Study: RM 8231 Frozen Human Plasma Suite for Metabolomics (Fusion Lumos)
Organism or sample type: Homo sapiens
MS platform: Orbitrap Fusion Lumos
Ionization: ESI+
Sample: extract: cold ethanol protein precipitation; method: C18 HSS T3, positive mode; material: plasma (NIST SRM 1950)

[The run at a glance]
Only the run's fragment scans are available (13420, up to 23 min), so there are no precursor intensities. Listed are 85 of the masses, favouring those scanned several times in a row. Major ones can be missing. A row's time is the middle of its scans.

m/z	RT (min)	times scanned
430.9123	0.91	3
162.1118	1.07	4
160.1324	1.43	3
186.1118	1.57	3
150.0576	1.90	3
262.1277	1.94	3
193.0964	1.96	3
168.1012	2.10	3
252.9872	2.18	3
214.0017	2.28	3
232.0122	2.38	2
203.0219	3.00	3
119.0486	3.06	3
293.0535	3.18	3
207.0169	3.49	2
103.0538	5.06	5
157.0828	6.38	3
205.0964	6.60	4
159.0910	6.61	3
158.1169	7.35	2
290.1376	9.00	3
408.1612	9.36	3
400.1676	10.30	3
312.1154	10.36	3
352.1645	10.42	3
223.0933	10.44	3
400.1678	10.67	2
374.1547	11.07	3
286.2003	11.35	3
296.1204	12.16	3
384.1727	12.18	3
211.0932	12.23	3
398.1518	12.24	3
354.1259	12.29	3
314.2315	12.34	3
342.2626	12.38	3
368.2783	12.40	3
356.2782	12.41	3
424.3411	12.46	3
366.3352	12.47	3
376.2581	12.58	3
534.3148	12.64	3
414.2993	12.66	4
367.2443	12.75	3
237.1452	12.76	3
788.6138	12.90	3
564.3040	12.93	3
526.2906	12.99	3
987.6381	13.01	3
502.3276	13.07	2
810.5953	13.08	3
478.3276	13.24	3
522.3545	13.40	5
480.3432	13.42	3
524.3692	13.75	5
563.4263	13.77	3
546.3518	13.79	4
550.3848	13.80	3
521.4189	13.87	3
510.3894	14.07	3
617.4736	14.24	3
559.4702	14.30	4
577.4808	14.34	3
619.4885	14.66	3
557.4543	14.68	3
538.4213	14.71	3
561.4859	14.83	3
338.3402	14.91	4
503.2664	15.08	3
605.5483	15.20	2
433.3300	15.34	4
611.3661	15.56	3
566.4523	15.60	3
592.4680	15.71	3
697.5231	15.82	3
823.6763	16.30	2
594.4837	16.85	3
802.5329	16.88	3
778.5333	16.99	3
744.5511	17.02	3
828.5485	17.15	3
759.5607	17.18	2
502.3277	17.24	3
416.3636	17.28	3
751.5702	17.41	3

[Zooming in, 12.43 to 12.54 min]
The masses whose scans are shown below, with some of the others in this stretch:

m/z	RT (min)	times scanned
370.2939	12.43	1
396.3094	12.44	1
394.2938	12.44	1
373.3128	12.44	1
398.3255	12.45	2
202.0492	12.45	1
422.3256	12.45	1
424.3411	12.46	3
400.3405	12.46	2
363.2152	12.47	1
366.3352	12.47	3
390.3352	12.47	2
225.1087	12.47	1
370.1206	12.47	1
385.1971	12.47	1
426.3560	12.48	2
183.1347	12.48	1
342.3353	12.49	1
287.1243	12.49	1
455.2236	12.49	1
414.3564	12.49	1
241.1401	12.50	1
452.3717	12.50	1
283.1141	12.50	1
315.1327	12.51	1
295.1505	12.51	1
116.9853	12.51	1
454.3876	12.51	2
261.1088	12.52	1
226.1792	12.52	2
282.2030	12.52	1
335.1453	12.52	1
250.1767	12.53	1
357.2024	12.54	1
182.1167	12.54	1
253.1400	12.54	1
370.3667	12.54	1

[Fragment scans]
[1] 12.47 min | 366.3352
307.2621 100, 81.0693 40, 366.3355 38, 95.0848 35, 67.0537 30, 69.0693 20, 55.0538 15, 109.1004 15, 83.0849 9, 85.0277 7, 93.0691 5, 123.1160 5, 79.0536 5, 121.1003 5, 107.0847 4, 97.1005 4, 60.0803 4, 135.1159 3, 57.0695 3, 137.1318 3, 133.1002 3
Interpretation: A weak lead: FA 18:2 ester of choline, C23H44NO2, [M]+.
Peak formulas, by exact mass:
  55.0538 C4H7+
  67.0537 C5H7+
  69.0693 C5H9+
  79.0536 C6H7+
  81.0693 C6H9+
  83.0849 C6H11+
  85.0277 C4H5O2+
  93.0691 C7H9+
  95.0848 C7H11+
  107.0847 C8H11+
  109.1004 C8H13+
  121.1003 C9H13+
  123.1160 C9H15+
  307.2621 C20H35O2+ loss of C3H9N
  366.3355 C23H44NO2+ precursor

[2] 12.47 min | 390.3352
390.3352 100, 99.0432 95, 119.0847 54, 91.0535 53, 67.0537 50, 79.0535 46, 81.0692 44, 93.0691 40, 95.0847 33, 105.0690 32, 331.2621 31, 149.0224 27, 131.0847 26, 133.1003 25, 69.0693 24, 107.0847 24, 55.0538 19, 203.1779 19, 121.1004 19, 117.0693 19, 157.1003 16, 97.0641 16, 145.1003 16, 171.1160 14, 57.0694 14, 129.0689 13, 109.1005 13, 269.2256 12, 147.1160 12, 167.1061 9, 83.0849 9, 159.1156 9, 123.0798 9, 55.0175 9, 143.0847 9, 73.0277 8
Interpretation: Likely the lipid FA 20:4 ester of choline (C25H44NO2, [M]+).
Peak formulas, by exact mass:
  55.0175 C3H3O+
  55.0538 C4H7+
  57.0694 C4H9+
  67.0537 C5H7+
  69.0693 C5H9+
  73.0277 C3H5O2+
  79.0535 C6H7+
  81.0692 C6H9+
  83.0849 C6H11+
  91.0535 C7H7+
  93.0691 C7H9+
  95.0847 C7H11+
  97.0641 C6H9O+
  99.0432 C5H7O2+
  105.0690 C8H9+
  107.0847 C8H11+
  109.1005 C8H13+
  117.0693 C9H9+
  119.0847 C9H11+
  121.1004 C9H13+
  123.0798 C8H11O+
  129.0689 C10H9+
  131.0847 C10H11+
  133.1003 C10H13+
  143.0847 C11H11+
  145.1003 C11H13+
  147.1160 C11H15+
  157.1003 C12H13+
  159.1156 C12H15+
  167.1061 C10H15O2+
  171.1160 C13H15+
  203.1779 C15H23+
  331.2621 C22H35O2+ loss of C3H9N
  390.3352 C25H44NO2+ precursor

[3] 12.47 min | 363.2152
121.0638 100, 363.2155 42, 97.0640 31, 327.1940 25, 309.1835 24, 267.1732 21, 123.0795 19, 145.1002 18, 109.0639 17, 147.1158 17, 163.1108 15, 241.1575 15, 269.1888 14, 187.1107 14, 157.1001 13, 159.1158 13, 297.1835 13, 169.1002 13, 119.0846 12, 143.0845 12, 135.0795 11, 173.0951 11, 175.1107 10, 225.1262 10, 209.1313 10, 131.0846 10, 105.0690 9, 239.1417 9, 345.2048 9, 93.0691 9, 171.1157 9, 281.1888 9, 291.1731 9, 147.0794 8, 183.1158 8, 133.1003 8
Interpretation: Neutral formula C21H30O5 ([M+H]+); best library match Hydrocortisone, SMILES CC12CCC(=O)C=C1CCC1C2C(O)CC2(C)C1CCC2(O)C(=O)CO.
Peak formulas, by exact mass:
  93.0691 C7H9+
  97.0640 C6H9O+
  105.0690 C8H9+
  109.0639 C7H9O+
  119.0846 C9H11+
  121.0638 C8H9O+
  123.0795 C8H11O+
  131.0846 C10H11+
  135.0795 C9H11O+
  143.0845 C11H11+
  145.1002 C11H13+
  147.0794 C10H11O+
  147.1158 C11H15+
  157.1001 C12H13+
  159.1158 C12H15+
  163.1108 C11H15O+
  169.1002 C13H13+
  171.1157 C13H15+
  173.0951 C12H13O+
  175.1107 C12H15O+
  183.1158 C14H15+
  187.1107 C13H15O+
  241.1575 C17H21O+
  267.1732 C19H23O+
  269.1888 C19H25O+ loss of C2H6O4
  281.1888 C20H25O+
  291.1731 C21H23O+
  297.1835 C20H25O2+
  309.1835 C21H25O2+ loss of 3 H2O
  327.1940 C21H27O3+ loss of 2 H2O
  345.2048 C21H29O4+ loss of H2O
  363.2155 C21H31O5+ precursor

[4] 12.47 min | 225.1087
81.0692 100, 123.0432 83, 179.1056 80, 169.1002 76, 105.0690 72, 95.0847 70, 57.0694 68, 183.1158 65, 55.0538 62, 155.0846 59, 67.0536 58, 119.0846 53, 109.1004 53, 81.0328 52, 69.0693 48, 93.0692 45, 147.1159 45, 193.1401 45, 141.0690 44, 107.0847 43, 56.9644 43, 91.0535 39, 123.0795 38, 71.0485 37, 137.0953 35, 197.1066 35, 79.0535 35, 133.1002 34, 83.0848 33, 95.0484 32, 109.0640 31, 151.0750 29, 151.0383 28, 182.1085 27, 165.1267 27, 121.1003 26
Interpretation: Small ions: 109.1004 C8H13+, 95.0847 C7H11+, 83.0848 C6H11+, 81.0692 C6H9+, 71.0485 C4H7O+, 69.0693 C5H9+, 67.0536 C5H7+, 57.0694 C4H9+, 55.0538 C4H7+.

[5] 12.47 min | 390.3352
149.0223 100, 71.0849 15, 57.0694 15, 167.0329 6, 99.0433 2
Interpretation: Tentative composition C25H44NO2+. Some main peaks are unassigned, so the spectrum may be mixed.

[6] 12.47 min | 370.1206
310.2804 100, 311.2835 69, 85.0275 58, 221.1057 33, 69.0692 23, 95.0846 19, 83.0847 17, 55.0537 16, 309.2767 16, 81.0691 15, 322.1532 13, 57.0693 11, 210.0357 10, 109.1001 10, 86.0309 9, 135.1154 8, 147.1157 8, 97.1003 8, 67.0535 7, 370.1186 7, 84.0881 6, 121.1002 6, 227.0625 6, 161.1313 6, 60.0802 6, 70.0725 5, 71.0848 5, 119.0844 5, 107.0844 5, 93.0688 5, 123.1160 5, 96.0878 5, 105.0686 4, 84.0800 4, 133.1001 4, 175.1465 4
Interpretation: Small ions: 161.1313 C12H17+, 147.1157 C11H15+, 135.1154 C10H15+, 121.1002 C9H13+, 119.0844 C9H11+, 109.1001 C8H13+, 97.1003 C7H13+, 95.0846 C7H11+, 85.0275 C4H5O2+, 83.0847 C6H11+, 81.0691 C6H9+, 71.0848 C5H11+, 69.0692 C5H9+, 67.0535 C5H7+, 60.0802 C3H10N+, 57.0693 C4H9+, 55.0537 C4H7+. Commonly read as 85.0275 (the acylcarnitine marker), though other structures fit.

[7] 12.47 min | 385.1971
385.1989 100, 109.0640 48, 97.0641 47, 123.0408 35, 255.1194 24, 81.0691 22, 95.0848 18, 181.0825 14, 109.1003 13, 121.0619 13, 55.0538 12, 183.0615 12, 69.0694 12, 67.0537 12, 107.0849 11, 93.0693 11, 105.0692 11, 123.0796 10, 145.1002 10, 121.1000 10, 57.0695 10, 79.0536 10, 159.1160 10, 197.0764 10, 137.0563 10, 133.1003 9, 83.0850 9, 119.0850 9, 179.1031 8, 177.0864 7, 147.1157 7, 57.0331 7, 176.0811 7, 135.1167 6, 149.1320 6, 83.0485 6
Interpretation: Appears at about the same time as scan 3, and the two masses fit one molecule, C21H30O5, as [M+H]+ there and [M+Na]+ here. Without that clue: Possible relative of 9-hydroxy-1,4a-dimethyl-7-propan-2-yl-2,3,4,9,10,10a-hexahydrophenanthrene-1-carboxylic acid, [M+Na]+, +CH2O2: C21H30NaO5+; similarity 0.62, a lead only. Ranked ion formulas (unconfirmed): C21H30NaO5+ 0.11. Small ions: 159.1160 C12H15+, 149.1320 C11H17+, 147.1157 C11H15+, 145.1002 C11H13+, 133.1003 C10H13+, 123.0796 C8H11O+, 121.1000 C9H13+, 119.0850 C9H11+, 109.1003 C8H13+, 109.0640 C7H9O+, 107.0849 C8H11+, 105.0692 C8H9+, 97.0641 C6H9O+, 95.0848 C7H11+, 93.0693 C7H9+, 83.0850 C6H11+, 83.0485 C5H7O+, 81.0691 C6H9+, 79.0536 C6H7+, 69.0694 C5H9+, 67.0537 C5H7+, 57.0695 C4H9+, 57.0331 C3H5O+, 55.0538 C4H7+.

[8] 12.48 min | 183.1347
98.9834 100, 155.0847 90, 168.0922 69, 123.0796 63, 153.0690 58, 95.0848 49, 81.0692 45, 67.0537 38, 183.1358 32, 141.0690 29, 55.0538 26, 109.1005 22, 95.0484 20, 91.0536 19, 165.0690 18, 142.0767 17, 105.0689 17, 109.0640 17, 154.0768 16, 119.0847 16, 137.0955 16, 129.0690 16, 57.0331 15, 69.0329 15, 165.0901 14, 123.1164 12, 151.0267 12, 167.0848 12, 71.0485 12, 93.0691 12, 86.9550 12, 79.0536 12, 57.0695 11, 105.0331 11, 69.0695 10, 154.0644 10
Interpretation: Small ions: 137.0955 C9H13O+, 123.0796 C8H11O+, 109.1005 C8H13+, 109.0640 C7H9O+, 57.0695 C4H9+.

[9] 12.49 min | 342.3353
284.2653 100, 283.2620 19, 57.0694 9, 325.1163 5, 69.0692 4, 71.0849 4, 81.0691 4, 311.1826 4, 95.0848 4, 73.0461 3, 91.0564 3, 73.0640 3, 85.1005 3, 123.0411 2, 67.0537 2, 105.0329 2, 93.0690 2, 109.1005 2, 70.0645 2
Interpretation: Composition C21H44NO2+; not identified further. Some main peaks are unassigned, so the spectrum may be mixed.

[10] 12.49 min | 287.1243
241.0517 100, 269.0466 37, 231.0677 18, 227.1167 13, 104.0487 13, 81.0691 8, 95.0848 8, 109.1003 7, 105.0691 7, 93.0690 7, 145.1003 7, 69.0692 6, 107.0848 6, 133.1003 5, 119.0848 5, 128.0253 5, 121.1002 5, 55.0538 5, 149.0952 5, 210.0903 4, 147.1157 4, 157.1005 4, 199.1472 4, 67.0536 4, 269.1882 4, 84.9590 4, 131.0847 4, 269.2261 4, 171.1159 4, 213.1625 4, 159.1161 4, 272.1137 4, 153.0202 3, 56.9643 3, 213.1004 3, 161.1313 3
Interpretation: Tentative composition C15H20NaO4+. A better scan would help confirm this. Some main peaks are unassigned, so the spectrum may be mixed.

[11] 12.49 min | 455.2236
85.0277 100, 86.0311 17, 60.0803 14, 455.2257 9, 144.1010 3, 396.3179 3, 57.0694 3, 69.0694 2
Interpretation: Small ions: 85.0277 C4H5O2+, 60.0803 C3H10N+. Commonly read as 85.0277 (the acylcarnitine marker), though other structures fit.

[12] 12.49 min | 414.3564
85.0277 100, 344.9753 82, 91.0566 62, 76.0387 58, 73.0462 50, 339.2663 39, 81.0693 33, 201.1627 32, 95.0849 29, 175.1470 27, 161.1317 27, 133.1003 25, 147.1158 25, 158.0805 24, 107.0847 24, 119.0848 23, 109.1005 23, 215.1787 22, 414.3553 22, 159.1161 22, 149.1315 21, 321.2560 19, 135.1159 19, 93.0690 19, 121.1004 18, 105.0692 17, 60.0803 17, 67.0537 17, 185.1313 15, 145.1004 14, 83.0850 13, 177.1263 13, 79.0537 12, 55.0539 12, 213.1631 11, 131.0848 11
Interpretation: Small ions: 161.1317 C12H17+, 159.1161 C12H15+, 158.0805 C7H12NO3+, 149.1315 C11H17+, 147.1158 C11H15+, 145.1004 C11H13+, 135.1159 C10H15+, 133.1003 C10H13+, 131.0848 C10H11+, 121.1004 C9H13+, 119.0848 C9H11+, 109.1005 C8H13+, 107.0847 C8H11+, 105.0692 C8H9+, 95.0849 C7H11+, 93.0690 C7H9+, 85.0277 C4H5O2+, 83.0850 C6H11+, 81.0693 C6H9+, 79.0537 C6H7+, 76.0387 C2H6NO2+, 67.0537 C5H7+, 60.0803 C3H10N+, 55.0539 C4H7+. Commonly read as 85.0277 (the acylcarnitine marker), though other structures fit.

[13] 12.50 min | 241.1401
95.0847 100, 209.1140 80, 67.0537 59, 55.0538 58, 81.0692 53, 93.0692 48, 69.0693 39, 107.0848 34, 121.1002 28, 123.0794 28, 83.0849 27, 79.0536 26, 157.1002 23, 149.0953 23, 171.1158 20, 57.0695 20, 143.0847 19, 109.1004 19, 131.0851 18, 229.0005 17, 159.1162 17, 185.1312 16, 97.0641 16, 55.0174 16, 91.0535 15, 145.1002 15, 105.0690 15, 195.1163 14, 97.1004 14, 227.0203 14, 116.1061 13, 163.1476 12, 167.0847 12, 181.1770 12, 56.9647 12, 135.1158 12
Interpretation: Likely formula C11H22O4 ([M+Na]+, ion C11H22NaO4+).
Peak formulas, by exact mass:
  55.0174 C3H3O+
  55.0538 C4H7+
  57.0695 C4H9+
  67.0537 C5H7+
  69.0693 C5H9+
  79.0536 C6H7+
  81.0692 C6H9+
  83.0849 C6H11+
  91.0535 C7H7+
  93.0692 C7H9+
  95.0847 C7H11+
  97.0641 C6H9O+
  97.1004 C7H13+
  105.0690 C8H9+
  107.0848 C8H11+
  109.1004 C8H13+
  121.1002 C9H13+
  123.0794 C8H11O+
  131.0851 C10H11+
  135.1158 C10H15+
  145.1002 C11H13+
  149.0953 C10H13O+
  209.1140 C10H18NaO3+ loss of CH4O

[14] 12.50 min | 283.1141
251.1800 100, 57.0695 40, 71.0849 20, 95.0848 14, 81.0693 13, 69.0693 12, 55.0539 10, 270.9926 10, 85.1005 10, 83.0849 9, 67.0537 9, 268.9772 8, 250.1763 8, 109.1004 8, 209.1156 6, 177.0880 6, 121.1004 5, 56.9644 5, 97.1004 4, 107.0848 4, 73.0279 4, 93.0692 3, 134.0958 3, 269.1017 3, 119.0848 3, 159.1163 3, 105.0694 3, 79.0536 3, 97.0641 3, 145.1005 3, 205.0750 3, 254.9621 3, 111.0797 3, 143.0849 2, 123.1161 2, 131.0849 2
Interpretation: Tentative composition C12H20NaO6+. This spectrum alone may not be enough to confirm it.
Peak formulas, by exact mass:
  55.0539 C4H7+
  57.0695 C4H9+
  67.0537 C5H7+
  69.0693 C5H9+
  71.0849 C5H11+
  73.0279 C3H5O2+
  81.0693 C6H9+
  83.0849 C6H11+
  85.1005 C6H13+
  95.0848 C7H11+
  97.1004 C7H13+
  107.0848 C8H11+
  109.1004 C8H13+
  121.1004 C9H13+
  177.0880 C9H14NaO2+
  209.1156 C12H17O3+

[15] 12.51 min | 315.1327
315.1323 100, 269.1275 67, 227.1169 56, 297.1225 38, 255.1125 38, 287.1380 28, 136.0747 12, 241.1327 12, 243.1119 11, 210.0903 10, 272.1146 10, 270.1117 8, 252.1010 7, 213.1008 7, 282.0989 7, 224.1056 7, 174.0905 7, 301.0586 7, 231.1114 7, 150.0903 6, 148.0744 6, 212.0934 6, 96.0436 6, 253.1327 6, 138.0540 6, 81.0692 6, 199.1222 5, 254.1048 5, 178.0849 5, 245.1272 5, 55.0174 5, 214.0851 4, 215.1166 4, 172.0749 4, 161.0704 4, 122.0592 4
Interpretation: Likely formula C17H18N2O4 ([M+H]+, ion C17H19N2O4+).
Peak formulas, by exact mass:
  55.0174 C3H3O+
  81.0692 C6H9+
  96.0436 C5H6NO+
  122.0592 C7H8NO+
  136.0747 C8H10NO+
  138.0540 C7H8NO2+
  148.0744 C9H10NO+
  150.0903 C9H12NO+
  161.0704 C9H9N2O+
  172.0749 C11H10NO+
  174.0905 C11H12NO+
  178.0849 C10H12NO2+
  199.1222 C13H15N2+
  210.0903 C14H12NO+
  213.1008 C13H13N2O+
  214.0851 C13H12NO2+
  215.1166 C13H15N2O+
  224.1056 C15H14NO+ loss of C2H5NO3
  227.1169 C14H15N2O+ loss of C3H4O3
  231.1114 C13H15N2O2+ loss of C4H4O2
  241.1327 C15H17N2O+ loss of C2H2O3
  243.1119 C14H15N2O2+ loss of C3H4O2
  245.1272 C14H17N2O2+ loss of C3H2O2
  252.1010 C16H14NO2+ loss of CH5NO2
  253.1327 C16H17N2O+ loss of CH2O3
  269.1275 C16H17N2O2+ loss of CH2O2
  272.1146 C15H16N2O3+•
  282.0989 C16H14N2O3+•
  287.1380 C16H19N2O3+ loss of CO
  315.1323 C17H19N2O4+ precursor
Candidates for C17H18N2O4 [M+H]+, with the chance of each:
  C=CC1=C(C)C(=O)NC1=Cc1[nH]c(C=O)c(CCC(=O)O)c1C: 0.18
  C=CC1=C(C)C(=Cc2[nH]c(C=O)c(CCC(=O)O)c2C)NC1=O: 0.09
  not listed: 0.73

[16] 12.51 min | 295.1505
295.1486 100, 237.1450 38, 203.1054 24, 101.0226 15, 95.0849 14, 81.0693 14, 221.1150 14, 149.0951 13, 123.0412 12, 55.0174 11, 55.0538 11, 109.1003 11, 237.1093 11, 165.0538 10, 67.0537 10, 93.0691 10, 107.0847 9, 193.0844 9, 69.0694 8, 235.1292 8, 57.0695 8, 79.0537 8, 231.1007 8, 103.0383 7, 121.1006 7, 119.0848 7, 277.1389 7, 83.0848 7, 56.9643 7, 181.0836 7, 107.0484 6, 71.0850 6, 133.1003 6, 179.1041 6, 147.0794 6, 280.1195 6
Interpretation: Tentative composition C14H24NaO5+. This spectrum alone may not be enough to confirm it.
Peak formulas, by exact mass:
  55.0174 C3H3O+
  55.0538 C4H7+
  57.0695 C4H9+
  67.0537 C5H7+
  69.0694 C5H9+
  71.0850 C5H11+
  79.0537 C6H7+
  81.0693 C6H9+
  83.0848 C6H11+
  93.0691 C7H9+
  95.0849 C7H11+
  101.0226 C4H5O3+
  103.0383 C4H7O3+
  107.0484 C7H7O+
  107.0847 C8H11+
  109.1003 C8H13+
  119.0848 C9H11+
  121.1006 C9H13+
  123.0412 C5H8NaO2+
  133.1003 C10H13+
  147.0794 C10H11O+
  149.0951 C10H13O+
  193.0844 C11H13O3+
  203.1054 C13H15O2+
  221.1150 C13H17O3+
  235.1292 C12H20NaO3+ loss of C2H4O2
  237.1450 C12H22NaO3+ loss of C2H2O2
  277.1389 C14H22NaO4+ loss of H2O
  295.1486 C14H24NaO5+ precursor
Candidates for C14H24O5 [M+Na]+, with the chance of each:
  CC(=O)OC1CC(C(C)(C)O)C(OC(C)=O)CC1C: 0.14
  not listed: 0.86

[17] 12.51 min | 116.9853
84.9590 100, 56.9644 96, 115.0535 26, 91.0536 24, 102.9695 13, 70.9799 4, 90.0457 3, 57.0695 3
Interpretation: Likely inorganic or metal-containing ion.

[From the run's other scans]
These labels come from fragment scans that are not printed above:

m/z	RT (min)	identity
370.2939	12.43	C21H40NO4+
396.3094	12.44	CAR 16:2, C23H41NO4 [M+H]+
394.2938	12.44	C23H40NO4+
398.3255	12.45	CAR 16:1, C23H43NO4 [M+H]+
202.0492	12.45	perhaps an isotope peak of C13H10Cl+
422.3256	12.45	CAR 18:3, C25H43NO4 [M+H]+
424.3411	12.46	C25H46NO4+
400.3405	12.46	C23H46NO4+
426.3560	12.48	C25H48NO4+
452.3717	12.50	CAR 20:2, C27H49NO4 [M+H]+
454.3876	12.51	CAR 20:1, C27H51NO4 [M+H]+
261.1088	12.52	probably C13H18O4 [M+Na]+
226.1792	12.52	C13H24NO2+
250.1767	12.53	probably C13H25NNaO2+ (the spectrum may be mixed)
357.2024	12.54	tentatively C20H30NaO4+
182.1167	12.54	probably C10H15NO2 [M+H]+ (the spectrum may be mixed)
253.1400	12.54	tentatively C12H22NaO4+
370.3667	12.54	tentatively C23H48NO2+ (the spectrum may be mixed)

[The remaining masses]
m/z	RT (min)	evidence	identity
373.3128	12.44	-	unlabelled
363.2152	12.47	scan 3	putatively Hydrocortisone, C21H30O5 [M+H]+
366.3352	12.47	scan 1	tentatively FA 18:2 ester of choline, C23H44NO2 [M]+
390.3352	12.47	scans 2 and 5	likely FA 20:4 ester of choline, C25H44NO2 [M]+
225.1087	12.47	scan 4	unlabelled
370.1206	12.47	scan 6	unlabelled
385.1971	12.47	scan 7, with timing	probably [M+Na]+ of the molecule that gives 363.2152 (putatively Hydrocortisone)
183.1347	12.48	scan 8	unlabelled
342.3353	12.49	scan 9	probably C21H44NO2+ (the spectrum may be mixed)
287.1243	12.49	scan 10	tentatively C15H20NaO4+ (the spectrum may be mixed)
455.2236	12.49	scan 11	unlabelled
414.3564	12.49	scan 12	unlabelled
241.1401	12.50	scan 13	probably C11H22O4 [M+Na]+
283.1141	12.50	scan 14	tentatively C12H20NaO6+
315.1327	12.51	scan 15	probably C17H18N2O4 [M+H]+
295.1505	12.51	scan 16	tentatively C14H24NaO5+
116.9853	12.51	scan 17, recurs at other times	probably an inorganic or metal-containing ion (perhaps background, or a peak's tail)
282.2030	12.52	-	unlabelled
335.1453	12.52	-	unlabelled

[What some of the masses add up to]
- At 12.47 min, 2 masses probably come from one molecule, putatively Hydrocortisone (C21H30O5): 363.2152 [M+H]+ and 385.1971 [M+Na]+.